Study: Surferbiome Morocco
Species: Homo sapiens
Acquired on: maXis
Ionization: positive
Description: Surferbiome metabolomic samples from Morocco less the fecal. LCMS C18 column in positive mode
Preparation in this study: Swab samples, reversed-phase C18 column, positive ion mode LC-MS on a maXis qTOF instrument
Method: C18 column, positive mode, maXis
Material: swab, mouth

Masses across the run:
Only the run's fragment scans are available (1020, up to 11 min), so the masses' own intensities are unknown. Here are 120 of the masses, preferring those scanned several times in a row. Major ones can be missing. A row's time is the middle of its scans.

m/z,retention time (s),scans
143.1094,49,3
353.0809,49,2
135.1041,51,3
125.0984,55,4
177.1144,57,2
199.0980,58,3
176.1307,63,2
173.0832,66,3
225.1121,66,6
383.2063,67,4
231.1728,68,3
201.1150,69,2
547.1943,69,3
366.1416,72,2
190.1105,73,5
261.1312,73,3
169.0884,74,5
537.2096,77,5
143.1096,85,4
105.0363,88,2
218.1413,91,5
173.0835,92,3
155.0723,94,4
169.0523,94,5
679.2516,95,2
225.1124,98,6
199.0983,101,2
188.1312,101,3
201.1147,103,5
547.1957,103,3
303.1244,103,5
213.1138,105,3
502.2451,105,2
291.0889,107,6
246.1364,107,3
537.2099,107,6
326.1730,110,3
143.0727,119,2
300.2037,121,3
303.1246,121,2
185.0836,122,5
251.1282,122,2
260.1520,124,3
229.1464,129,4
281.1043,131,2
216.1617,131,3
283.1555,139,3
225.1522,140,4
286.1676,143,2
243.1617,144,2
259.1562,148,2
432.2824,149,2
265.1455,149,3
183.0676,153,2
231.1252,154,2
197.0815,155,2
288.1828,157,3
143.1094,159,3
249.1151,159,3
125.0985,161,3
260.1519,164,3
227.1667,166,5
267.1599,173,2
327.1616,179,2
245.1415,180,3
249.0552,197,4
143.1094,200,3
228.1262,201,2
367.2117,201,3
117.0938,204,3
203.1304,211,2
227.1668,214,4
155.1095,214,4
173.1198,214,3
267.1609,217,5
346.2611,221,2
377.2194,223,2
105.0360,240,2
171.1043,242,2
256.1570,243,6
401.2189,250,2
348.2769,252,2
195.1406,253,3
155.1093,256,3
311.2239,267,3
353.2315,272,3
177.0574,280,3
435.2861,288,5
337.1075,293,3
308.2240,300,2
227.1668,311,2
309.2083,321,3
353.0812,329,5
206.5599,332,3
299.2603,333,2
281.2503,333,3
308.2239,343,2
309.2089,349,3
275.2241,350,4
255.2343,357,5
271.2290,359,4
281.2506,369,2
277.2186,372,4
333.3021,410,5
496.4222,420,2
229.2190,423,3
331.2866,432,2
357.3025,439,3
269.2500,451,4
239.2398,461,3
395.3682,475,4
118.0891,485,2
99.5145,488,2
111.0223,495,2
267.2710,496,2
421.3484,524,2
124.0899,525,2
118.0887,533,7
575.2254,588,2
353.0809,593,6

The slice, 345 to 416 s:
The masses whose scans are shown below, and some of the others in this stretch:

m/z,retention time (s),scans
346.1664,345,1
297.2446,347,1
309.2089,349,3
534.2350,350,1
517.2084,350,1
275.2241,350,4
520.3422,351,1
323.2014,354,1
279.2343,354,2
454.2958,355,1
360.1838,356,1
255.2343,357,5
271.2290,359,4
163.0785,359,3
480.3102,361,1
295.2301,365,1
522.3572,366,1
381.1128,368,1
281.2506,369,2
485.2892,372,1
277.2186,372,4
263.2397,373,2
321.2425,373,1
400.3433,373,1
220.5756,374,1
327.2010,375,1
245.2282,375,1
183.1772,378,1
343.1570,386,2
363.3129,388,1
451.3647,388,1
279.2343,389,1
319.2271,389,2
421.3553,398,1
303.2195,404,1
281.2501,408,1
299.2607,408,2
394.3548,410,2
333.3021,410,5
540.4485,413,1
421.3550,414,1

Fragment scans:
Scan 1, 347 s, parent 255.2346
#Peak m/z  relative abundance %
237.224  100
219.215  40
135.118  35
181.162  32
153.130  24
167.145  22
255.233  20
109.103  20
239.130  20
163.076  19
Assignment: Ion formula C16H31O2+; adduct and structure open. Estimated probability 0.97.
Assigned peaks:
  109.103 C8H13+
  135.118 C10H15+
  153.130 C10H17O+
  167.145 C11H19O+ loss of C5H12O
  181.162 C12H21O+ loss of C4H10O
  237.224 C16H29O+ loss of H2O
  255.233 C16H31O2+ precursor

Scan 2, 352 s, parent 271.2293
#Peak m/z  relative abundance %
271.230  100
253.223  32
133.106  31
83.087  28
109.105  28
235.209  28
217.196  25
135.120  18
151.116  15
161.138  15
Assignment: Best ion formula, uncertain: C16H31O3+.

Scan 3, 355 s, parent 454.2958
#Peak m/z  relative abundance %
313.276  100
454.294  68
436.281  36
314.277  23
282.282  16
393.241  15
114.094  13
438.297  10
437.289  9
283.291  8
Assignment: lysophosphatidylethanolamine; LPE 16:0; C21H44NO7P; [M+H]+.
Assigned peaks:
  114.094 C6H12NO+
  282.282 C18H36NO+
  313.276 C19H37O3+
  393.241 C19H38O6P+ loss of C2H7NO
  454.294 C21H45NO7P+ precursor

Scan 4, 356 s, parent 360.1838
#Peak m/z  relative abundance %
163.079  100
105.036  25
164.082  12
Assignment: Best ion formula, uncertain: C20H26NO5+. A better scan would help confirm this. Some main peaks are unassigned, so the spectrum may be mixed.

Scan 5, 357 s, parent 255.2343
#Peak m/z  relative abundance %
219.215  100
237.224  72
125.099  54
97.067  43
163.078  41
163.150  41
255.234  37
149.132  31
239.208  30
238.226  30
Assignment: Ion formula C16H31O2+; adduct and structure open.

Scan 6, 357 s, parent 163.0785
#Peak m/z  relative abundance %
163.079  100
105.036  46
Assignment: Candidate ion formulas, none certain: C7H15O2S+, score 0.13.

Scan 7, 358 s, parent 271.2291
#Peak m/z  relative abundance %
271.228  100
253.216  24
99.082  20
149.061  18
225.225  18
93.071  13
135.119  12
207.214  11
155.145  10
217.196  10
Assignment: Best ion formula, uncertain: C16H31O3+. Estimated probability 0.83.
Assigned peaks:
  93.071 C7H9+
  99.082 C6H11O+
  135.119 C10H15+
  155.145 C10H19O+
  207.214 C15H27+ loss of CH2O2 + H2O
  217.196 C16H25+ loss of 3 H2O
  225.225 C15H29O+ loss of CH2O2
  253.216 C16H29O2+ loss of H2O
  271.228 C16H31O3+ precursor

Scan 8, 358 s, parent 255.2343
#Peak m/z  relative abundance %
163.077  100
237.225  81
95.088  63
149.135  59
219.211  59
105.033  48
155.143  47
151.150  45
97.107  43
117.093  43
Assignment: Best ion formula, uncertain: C16H31O2+. Some main peaks are unassigned, so the spectrum may be mixed.

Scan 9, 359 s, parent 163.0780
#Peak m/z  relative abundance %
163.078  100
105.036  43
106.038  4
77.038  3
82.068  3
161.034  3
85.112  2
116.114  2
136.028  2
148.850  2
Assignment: Ion formula C10H11O2+; adduct and structure open. A better scan would help confirm this. Estimated probability 0.96.
Candidates, with the chance of each:
  Allyl benzoate, C=CCOC(=O)c1ccccc1 as [M+H]+ (0.14)
  Benzoylacetone, CC(=O)CC(=O)c1ccccc1 as [M+H]+ (0.06)
  2-phenyl-1,3-dioxan-2-ol, OC1(c2ccccc2)OCCCO1 as [M+H-H2O]+ (0.03)
  something else (0.77)
Assigned peaks:
  77.038 C6H5+ loss of C4H6O2
  105.036 C7H5O+ loss of C3H6O
  163.078 C10H11O2+ precursor

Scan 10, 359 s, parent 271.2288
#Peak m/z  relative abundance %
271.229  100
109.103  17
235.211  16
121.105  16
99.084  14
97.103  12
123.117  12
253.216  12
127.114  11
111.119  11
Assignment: Best ion formula, uncertain: C16H31O3+.

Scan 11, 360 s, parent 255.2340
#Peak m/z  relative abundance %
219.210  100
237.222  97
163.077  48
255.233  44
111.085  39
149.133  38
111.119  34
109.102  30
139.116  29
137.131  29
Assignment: Ion formula C16H31O2+; adduct and structure open.

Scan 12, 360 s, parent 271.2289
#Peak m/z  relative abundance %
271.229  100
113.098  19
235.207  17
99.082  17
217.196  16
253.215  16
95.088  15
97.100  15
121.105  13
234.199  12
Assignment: Best ion formula, uncertain: C16H31O3+.

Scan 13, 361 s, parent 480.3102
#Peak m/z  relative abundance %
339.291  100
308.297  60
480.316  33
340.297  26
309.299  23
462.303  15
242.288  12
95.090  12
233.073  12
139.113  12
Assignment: Lipid: LPE 18:1 (C23H46NO7P, [M+H]+).
Assigned peaks:
  139.113 C9H15O+
  242.288 C16H36N+
  308.297 C20H38NO+
  339.291 C21H39O3+
  462.303 C23H45NO6P+ loss of H2O
  480.316 C23H47NO7P+ precursor

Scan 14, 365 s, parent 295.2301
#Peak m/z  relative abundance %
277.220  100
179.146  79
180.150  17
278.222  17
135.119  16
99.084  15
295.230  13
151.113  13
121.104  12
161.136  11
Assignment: Tentatively the lipid FA 18:3;O (C18H30O3, [M+H]+). Estimated probability 0.52.
Assigned peaks:
  135.119 C10H15+
  151.113 C10H15O+
  161.136 C12H17+
  179.146 C12H19O+
  277.220 C18H29O2+ loss of H2O
  295.230 C18H31O3+ precursor

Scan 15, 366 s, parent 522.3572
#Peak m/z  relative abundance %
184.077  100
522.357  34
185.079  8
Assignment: Ion formula C26H53NO7P+; adduct and structure open. Estimated probability 1.00. Likely class: Glycerophospholipids.

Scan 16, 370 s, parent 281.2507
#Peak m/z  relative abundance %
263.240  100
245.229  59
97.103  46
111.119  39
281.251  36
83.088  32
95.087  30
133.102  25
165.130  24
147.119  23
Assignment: Likely formula C18H32O2 ([M+H]+, ion C18H33O2+). Estimated probability 0.84. Likely class: Fatty Acyls.
Assigned peaks:
  95.087 C7H11+
  97.103 C7H13+
  111.119 C8H15+
  133.102 C10H13+
  147.119 C11H15+
  165.130 C11H17O+
  245.229 C18H29+ loss of 2 H2O
  263.240 C18H31O+ loss of H2O
  281.251 C18H33O2+ precursor

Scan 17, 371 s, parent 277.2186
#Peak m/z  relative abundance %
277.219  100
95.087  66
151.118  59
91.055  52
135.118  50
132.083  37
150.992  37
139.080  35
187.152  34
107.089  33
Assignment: Best ion formula, uncertain: C18H29O2+.

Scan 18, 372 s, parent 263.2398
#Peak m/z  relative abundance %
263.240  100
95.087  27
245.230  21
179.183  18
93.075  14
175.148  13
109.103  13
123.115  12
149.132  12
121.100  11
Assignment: Ion formula C18H31O+; adduct and structure open.

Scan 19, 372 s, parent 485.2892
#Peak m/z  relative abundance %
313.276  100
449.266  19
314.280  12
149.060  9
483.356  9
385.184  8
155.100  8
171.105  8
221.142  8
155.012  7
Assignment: Probably LPG 16:0, C22H45O9P, as [M+H]+. Estimated probability 0.72.
Assigned peaks:
  149.060 C9H9O2+
  155.012 C3H8O5P+
  221.142 C10H21O5+
  313.276 C19H37O3+
  449.266 C22H42O7P+ loss of 2 H2O

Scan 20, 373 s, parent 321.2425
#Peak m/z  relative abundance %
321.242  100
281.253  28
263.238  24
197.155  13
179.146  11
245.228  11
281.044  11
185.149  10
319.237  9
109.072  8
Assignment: Candidate ion formulas, none certain: C20H33O3+, score 0.25.

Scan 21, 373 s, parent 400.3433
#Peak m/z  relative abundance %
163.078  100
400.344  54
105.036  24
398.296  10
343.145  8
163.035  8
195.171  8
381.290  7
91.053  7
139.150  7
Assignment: Best ion formula, uncertain: C23H46NO4+. Estimated probability 0.66. Likely class: Fatty Acyls.
Assigned peaks:
  91.053 C7H7+
  139.150 C10H19+
  163.078 C10H11O2+
  400.344 C23H46NO4+ precursor

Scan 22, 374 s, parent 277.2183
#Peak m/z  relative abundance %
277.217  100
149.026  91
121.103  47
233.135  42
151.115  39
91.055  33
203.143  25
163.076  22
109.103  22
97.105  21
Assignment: Best ion formula, uncertain: C18H29O2+. Some main peaks are unassigned, so the spectrum may be mixed.

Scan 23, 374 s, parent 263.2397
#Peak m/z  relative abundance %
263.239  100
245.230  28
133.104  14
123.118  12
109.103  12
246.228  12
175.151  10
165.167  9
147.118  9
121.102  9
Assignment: Ion formula C18H31O+; adduct and structure open. Estimated probability 0.95.
Assigned peaks:
  109.103 C8H13+
  121.102 C9H13+
  123.118 C9H15+
  147.118 C11H15+
  165.167 C12H21+ loss of C6H10O
  175.151 C13H19+ loss of C5H12O
  245.230 C18H29+ loss of H2O
  263.239 C18H31O+ precursor

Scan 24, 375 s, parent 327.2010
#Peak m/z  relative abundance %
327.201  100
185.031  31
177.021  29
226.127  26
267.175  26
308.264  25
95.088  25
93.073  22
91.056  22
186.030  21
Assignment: Best ion formula, uncertain: C14H31O8+. This spectrum alone may not be enough to confirm it. Some main peaks are unassigned, so the spectrum may be mixed.

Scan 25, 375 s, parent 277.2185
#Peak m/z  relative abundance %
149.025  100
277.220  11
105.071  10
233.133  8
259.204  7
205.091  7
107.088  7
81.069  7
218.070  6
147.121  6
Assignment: Best ion formula, uncertain: C18H29O2+. Some main peaks are unassigned, so the spectrum may be mixed.

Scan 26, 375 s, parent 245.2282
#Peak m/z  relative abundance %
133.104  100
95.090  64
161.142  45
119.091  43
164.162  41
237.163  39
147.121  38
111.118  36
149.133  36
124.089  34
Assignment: By mass alone: 111.118 C8H15+.

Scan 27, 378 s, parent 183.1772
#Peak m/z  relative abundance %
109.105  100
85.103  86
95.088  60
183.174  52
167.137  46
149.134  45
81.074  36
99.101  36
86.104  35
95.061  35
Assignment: Ion formula C12H23O+; adduct and structure open. A better scan would help confirm this. Some main peaks are unassigned, so the spectrum may be mixed.

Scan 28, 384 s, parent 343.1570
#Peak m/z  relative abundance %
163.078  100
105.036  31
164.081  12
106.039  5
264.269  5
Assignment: Tentatively Di(propylene glycol) dibenzoate, CC(COCC(C)OC(=O)c1ccccc1)OC(=O)c1ccccc1 or a related isomer (C20H22O5, [M+H]+). A better scan would help confirm this. Estimated probability 0.67.
Candidates for C20H22O5 [M+H]+, with the chance of each:
  Di(propylene glycol) dibenzoate, CC(COCC(C)OC(=O)c1ccccc1)OC(=O)c1ccccc1 (0.44)
  3-(3-benzoyloxypropoxy)propyl benzoate, O=C(OCCCOCCCOC(=O)c1ccccc1)c1ccccc1 (0.06)
  2-(2-benzoyloxypropoxy)propyl benzoate, CC(COC(=O)c1ccccc1)OCC(C)OC(=O)c1ccccc1 (0.06)
  something else (0.44)
Assigned peaks:
  163.078 C10H11O2+

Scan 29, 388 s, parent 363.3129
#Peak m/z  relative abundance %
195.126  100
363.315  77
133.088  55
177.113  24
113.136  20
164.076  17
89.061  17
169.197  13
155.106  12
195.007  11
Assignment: Tentatively 3,6,9,12-Tetraoxatetracosan-1-ol, CCCCCCCCCCCCOCCOCCOCCOCCO or a related isomer (C20H42O5, [M+H]+). Estimated probability 0.57. Likely class: Organooxygen compounds.
Candidates for C20H42O5 [M+H]+, with the chance of each:
  3,6,9,12-Tetraoxatetracosan-1-ol, CCCCCCCCCCCCOCCOCCOCCOCCO (0.21)
  2-[2-[2-[2-(3-methylundecoxy)ethoxy]ethoxy]ethoxy]ethanol, CCCCCCCCC(C)CCOCCOCCOCCOCCO (0.04)
  something else (0.75)
Assigned peaks:
  169.197 C12H25+
  195.126 C8H19O5+
  363.315 C20H43O5+ precursor

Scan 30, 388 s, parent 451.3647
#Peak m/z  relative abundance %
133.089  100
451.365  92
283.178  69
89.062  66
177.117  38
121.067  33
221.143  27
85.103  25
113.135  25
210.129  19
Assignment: Likely formula C24H50O7 ([M+H]+, ion C24H51O7+). Estimated probability 0.90.
Candidates for C24H50O7 [M+H]+, with the chance of each:
  Hexaethylene glycol monododecyl ether, CCCCCCCCCCCCOCCOCCOCCOCCOCCOCCO (0.46)
  something else (0.54)
Assigned peaks:
  85.103 C6H13+
  113.135 C8H17+
  121.067 C8H9O+
  221.143 C10H21O5+
  283.178 C12H27O7+
  451.365 C24H51O7+ precursor

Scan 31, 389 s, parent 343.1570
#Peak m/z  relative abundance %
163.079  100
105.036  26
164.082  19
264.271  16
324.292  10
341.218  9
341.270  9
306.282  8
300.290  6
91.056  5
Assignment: Best ion formula, uncertain: C20H23O5+. A better scan would help confirm this. Some main peaks are unassigned, so the spectrum may be mixed.

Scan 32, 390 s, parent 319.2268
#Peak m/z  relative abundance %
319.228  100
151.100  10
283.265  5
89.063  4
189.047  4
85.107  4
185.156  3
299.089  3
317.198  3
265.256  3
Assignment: Ion formula C18H32NaO3+; adduct and structure open. This ion alone may not settle the call.

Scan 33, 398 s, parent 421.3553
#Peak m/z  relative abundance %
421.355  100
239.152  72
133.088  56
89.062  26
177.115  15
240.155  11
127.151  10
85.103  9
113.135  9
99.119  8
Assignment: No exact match. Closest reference: Laureth-5, CCCCCCCCCCCCOCCOCCOCCOCCOCCO ([M+H]+ 407.3367), shifted by +14.0157 (+CH2). So [M+H]+ of C23H48O6. Treat the relationship as a lead only.
Assigned peaks:
  85.103 C6H13+
  99.119 C7H15+
  113.135 C8H17+
  239.152 C10H23O6+
  421.355 C23H49O6+ precursor

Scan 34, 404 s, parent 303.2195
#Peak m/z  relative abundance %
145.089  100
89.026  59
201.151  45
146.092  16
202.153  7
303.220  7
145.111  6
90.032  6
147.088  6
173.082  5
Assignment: Ion formula C16H31O5+; adduct and structure open. A better scan would help confirm this. Some main peaks are unassigned, so the spectrum may be mixed.

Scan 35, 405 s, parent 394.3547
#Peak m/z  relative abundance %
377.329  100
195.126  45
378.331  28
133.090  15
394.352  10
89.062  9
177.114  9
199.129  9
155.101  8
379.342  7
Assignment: Likely formula C21H44O5 ([M+NH4]+, ion C21H48NO5+). Estimated probability 0.95. Likely class: Organooxygen compounds.
Candidates for C21H44O5 [M+NH4]+, with the chance of each:
  2-[2-[2-(2-tridecoxyethoxy)ethoxy]ethoxy]ethanol, CCCCCCCCCCCCCOCCOCCOCCOCCO (0.24)
  2-[2-[2-[2-(11-methyldodecoxy)ethoxy]ethoxy]ethoxy]ethanol, CC(C)CCCCCCCCCCOCCOCCOCCOCCO (0.10)
  CCCCCCCCCC(C)CCOCCOCCOCCOCCO (in silico) (0.03)
  something else (0.63)
Assigned peaks:
  195.126 C8H19O5+
  377.329 C21H45O5+ loss of NH3
  394.352 C21H48NO5+ precursor

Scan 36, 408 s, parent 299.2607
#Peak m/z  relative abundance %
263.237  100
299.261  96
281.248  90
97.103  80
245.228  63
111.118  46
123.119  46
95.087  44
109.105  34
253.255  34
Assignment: Ion formula C18H35O3+; adduct and structure open. Estimated probability 1.00.
Assigned peaks:
  95.087 C7H11+
  97.103 C7H13+
  111.118 C8H15+
  123.119 C9H15+
  245.228 C18H29+ loss of 3 H2O
  253.255 C17H33O+ loss of CH2O2
  263.237 C18H31O+ loss of 2 H2O
  281.248 C18H33O2+ loss of H2O
  299.261 C18H35O3+ precursor

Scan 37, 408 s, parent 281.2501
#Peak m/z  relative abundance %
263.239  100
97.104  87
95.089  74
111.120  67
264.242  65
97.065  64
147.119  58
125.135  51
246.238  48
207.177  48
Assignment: Ion formula C18H33O2+; adduct and structure open. Some main peaks are unassigned, so the spectrum may be mixed.

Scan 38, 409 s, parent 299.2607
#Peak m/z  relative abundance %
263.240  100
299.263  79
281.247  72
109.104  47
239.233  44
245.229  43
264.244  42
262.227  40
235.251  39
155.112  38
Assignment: Ion formula C18H35O3+; adduct and structure open. Some main peaks are unassigned, so the spectrum may be mixed.

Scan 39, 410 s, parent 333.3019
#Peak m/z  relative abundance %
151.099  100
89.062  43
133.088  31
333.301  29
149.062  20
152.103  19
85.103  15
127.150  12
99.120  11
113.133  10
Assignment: Tentatively 2-[2-(2-tridecoxyethoxy)ethoxy]ethanol, CCCCCCCCCCCCCOCCOCCOCCO or a related isomer (C19H40O4, [M+H]+). Estimated probability 0.51. Likely class: Organooxygen compounds.
Candidates for C19H40O4 [M+H]+, with the chance of each:
  2-[2-(2-tridecoxyethoxy)ethoxy]ethanol, CCCCCCCCCCCCCOCCOCCOCCO (0.41)
  something else (0.59)
Assigned peaks:
  85.103 C6H13+
  113.133 C8H17+
  127.150 C9H19+
  151.099 C6H15O4+
  333.301 C19H41O4+ precursor

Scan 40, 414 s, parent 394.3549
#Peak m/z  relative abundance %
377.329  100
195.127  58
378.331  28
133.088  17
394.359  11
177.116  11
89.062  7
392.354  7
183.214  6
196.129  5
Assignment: Likely formula C21H44O5 ([M+NH4]+, ion C21H48NO5+). Estimated probability 0.95. Likely class: Organooxygen compounds.
Candidates for C21H44O5 [M+NH4]+, with the chance of each:
  2-[2-[2-(2-tridecoxyethoxy)ethoxy]ethoxy]ethanol, CCCCCCCCCCCCCOCCOCCOCCOCCO (0.24)
  2-[2-[2-[2-(11-methyldodecoxy)ethoxy]ethoxy]ethoxy]ethanol, CC(C)CCCCCCCCCCOCCOCCOCCOCCO (0.10)
  CCCCCCCCCC(C)CCOCCOCCOCCOCCO (in silico) (0.03)
  something else (0.63)
Assigned peaks:
  183.214 C13H27+
  377.329 C21H45O5+ loss of NH3

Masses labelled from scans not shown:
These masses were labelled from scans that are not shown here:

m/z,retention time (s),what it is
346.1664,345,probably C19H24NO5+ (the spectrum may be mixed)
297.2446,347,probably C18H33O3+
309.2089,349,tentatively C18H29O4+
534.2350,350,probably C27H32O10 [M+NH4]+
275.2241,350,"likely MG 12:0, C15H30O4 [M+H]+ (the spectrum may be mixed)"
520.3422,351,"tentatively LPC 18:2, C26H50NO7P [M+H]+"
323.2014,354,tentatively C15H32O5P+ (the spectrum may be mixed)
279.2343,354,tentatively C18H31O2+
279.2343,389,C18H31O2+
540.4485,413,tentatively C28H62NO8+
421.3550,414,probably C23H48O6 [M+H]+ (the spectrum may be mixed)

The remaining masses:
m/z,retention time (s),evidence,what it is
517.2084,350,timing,probably [M+H]+ of the molecule that gives 534.2350 (C27H32O10)
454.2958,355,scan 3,"LPE 16:0, C21H44NO7P [M+H]+"
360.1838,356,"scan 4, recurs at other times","tentatively C20H26NO5+ (the spectrum may be mixed) (perhaps background, or a peak's tail)"
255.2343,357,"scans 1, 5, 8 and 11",C16H31O2+
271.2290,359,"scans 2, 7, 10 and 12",tentatively C16H31O3+
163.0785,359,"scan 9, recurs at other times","probably C10H11O2+ (perhaps background, or a peak's tail)"
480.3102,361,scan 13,"LPE 18:1, C23H46NO7P [M+H]+"
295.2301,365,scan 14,"tentatively FA 18:3;O, C18H30O3 [M+H]+"
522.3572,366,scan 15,C26H53NO7P+
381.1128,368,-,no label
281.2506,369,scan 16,probably C18H32O2 [M+H]+
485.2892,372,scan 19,"likely LPG 16:0, C22H45O9P [M+H]+"
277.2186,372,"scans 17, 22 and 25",tentatively C18H29O2+
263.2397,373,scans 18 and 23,probably C18H31O+
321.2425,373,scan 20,no label
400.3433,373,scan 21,tentatively C23H46NO4+
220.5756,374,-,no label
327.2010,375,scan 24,tentatively C14H31O8+ (the spectrum may be mixed)
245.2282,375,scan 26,no label
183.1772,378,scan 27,probably C12H23O+ (the spectrum may be mixed)
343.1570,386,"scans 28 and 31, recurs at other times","tentatively Di(propylene glycol) dibenzoate or an isomer, C20H22O5 [M+H]+, usually a lab contaminant (perhaps background, or a peak's tail)"
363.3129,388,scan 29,"tentatively 3,6,9,12-Tetraoxatetracosan-1-ol or an isomer, C20H42O5 [M+H]+, usually a lab contaminant"
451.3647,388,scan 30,probably C24H50O7 [M+H]+
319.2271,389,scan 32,probably C18H32NaO3+
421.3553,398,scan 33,probably C23H48O6 [M+H]+
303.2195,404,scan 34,probably C16H31O5+ (the spectrum may be mixed)
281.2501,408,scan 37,probably C18H33O2+ (the spectrum may be mixed)
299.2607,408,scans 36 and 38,C18H35O3+
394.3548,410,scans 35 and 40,probably C21H44O5 [M+NH4]+
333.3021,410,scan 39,"tentatively 2-[2-(2-tridecoxyethoxy)ethoxy]ethanol or an isomer, C19H40O4 [M+H]+, usually a lab contaminant"

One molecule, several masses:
- At 350 s, 2 masses probably come from one molecule, C27H32O10: 534.2350 [M+NH4]+ and 517.2084 [M+H]+.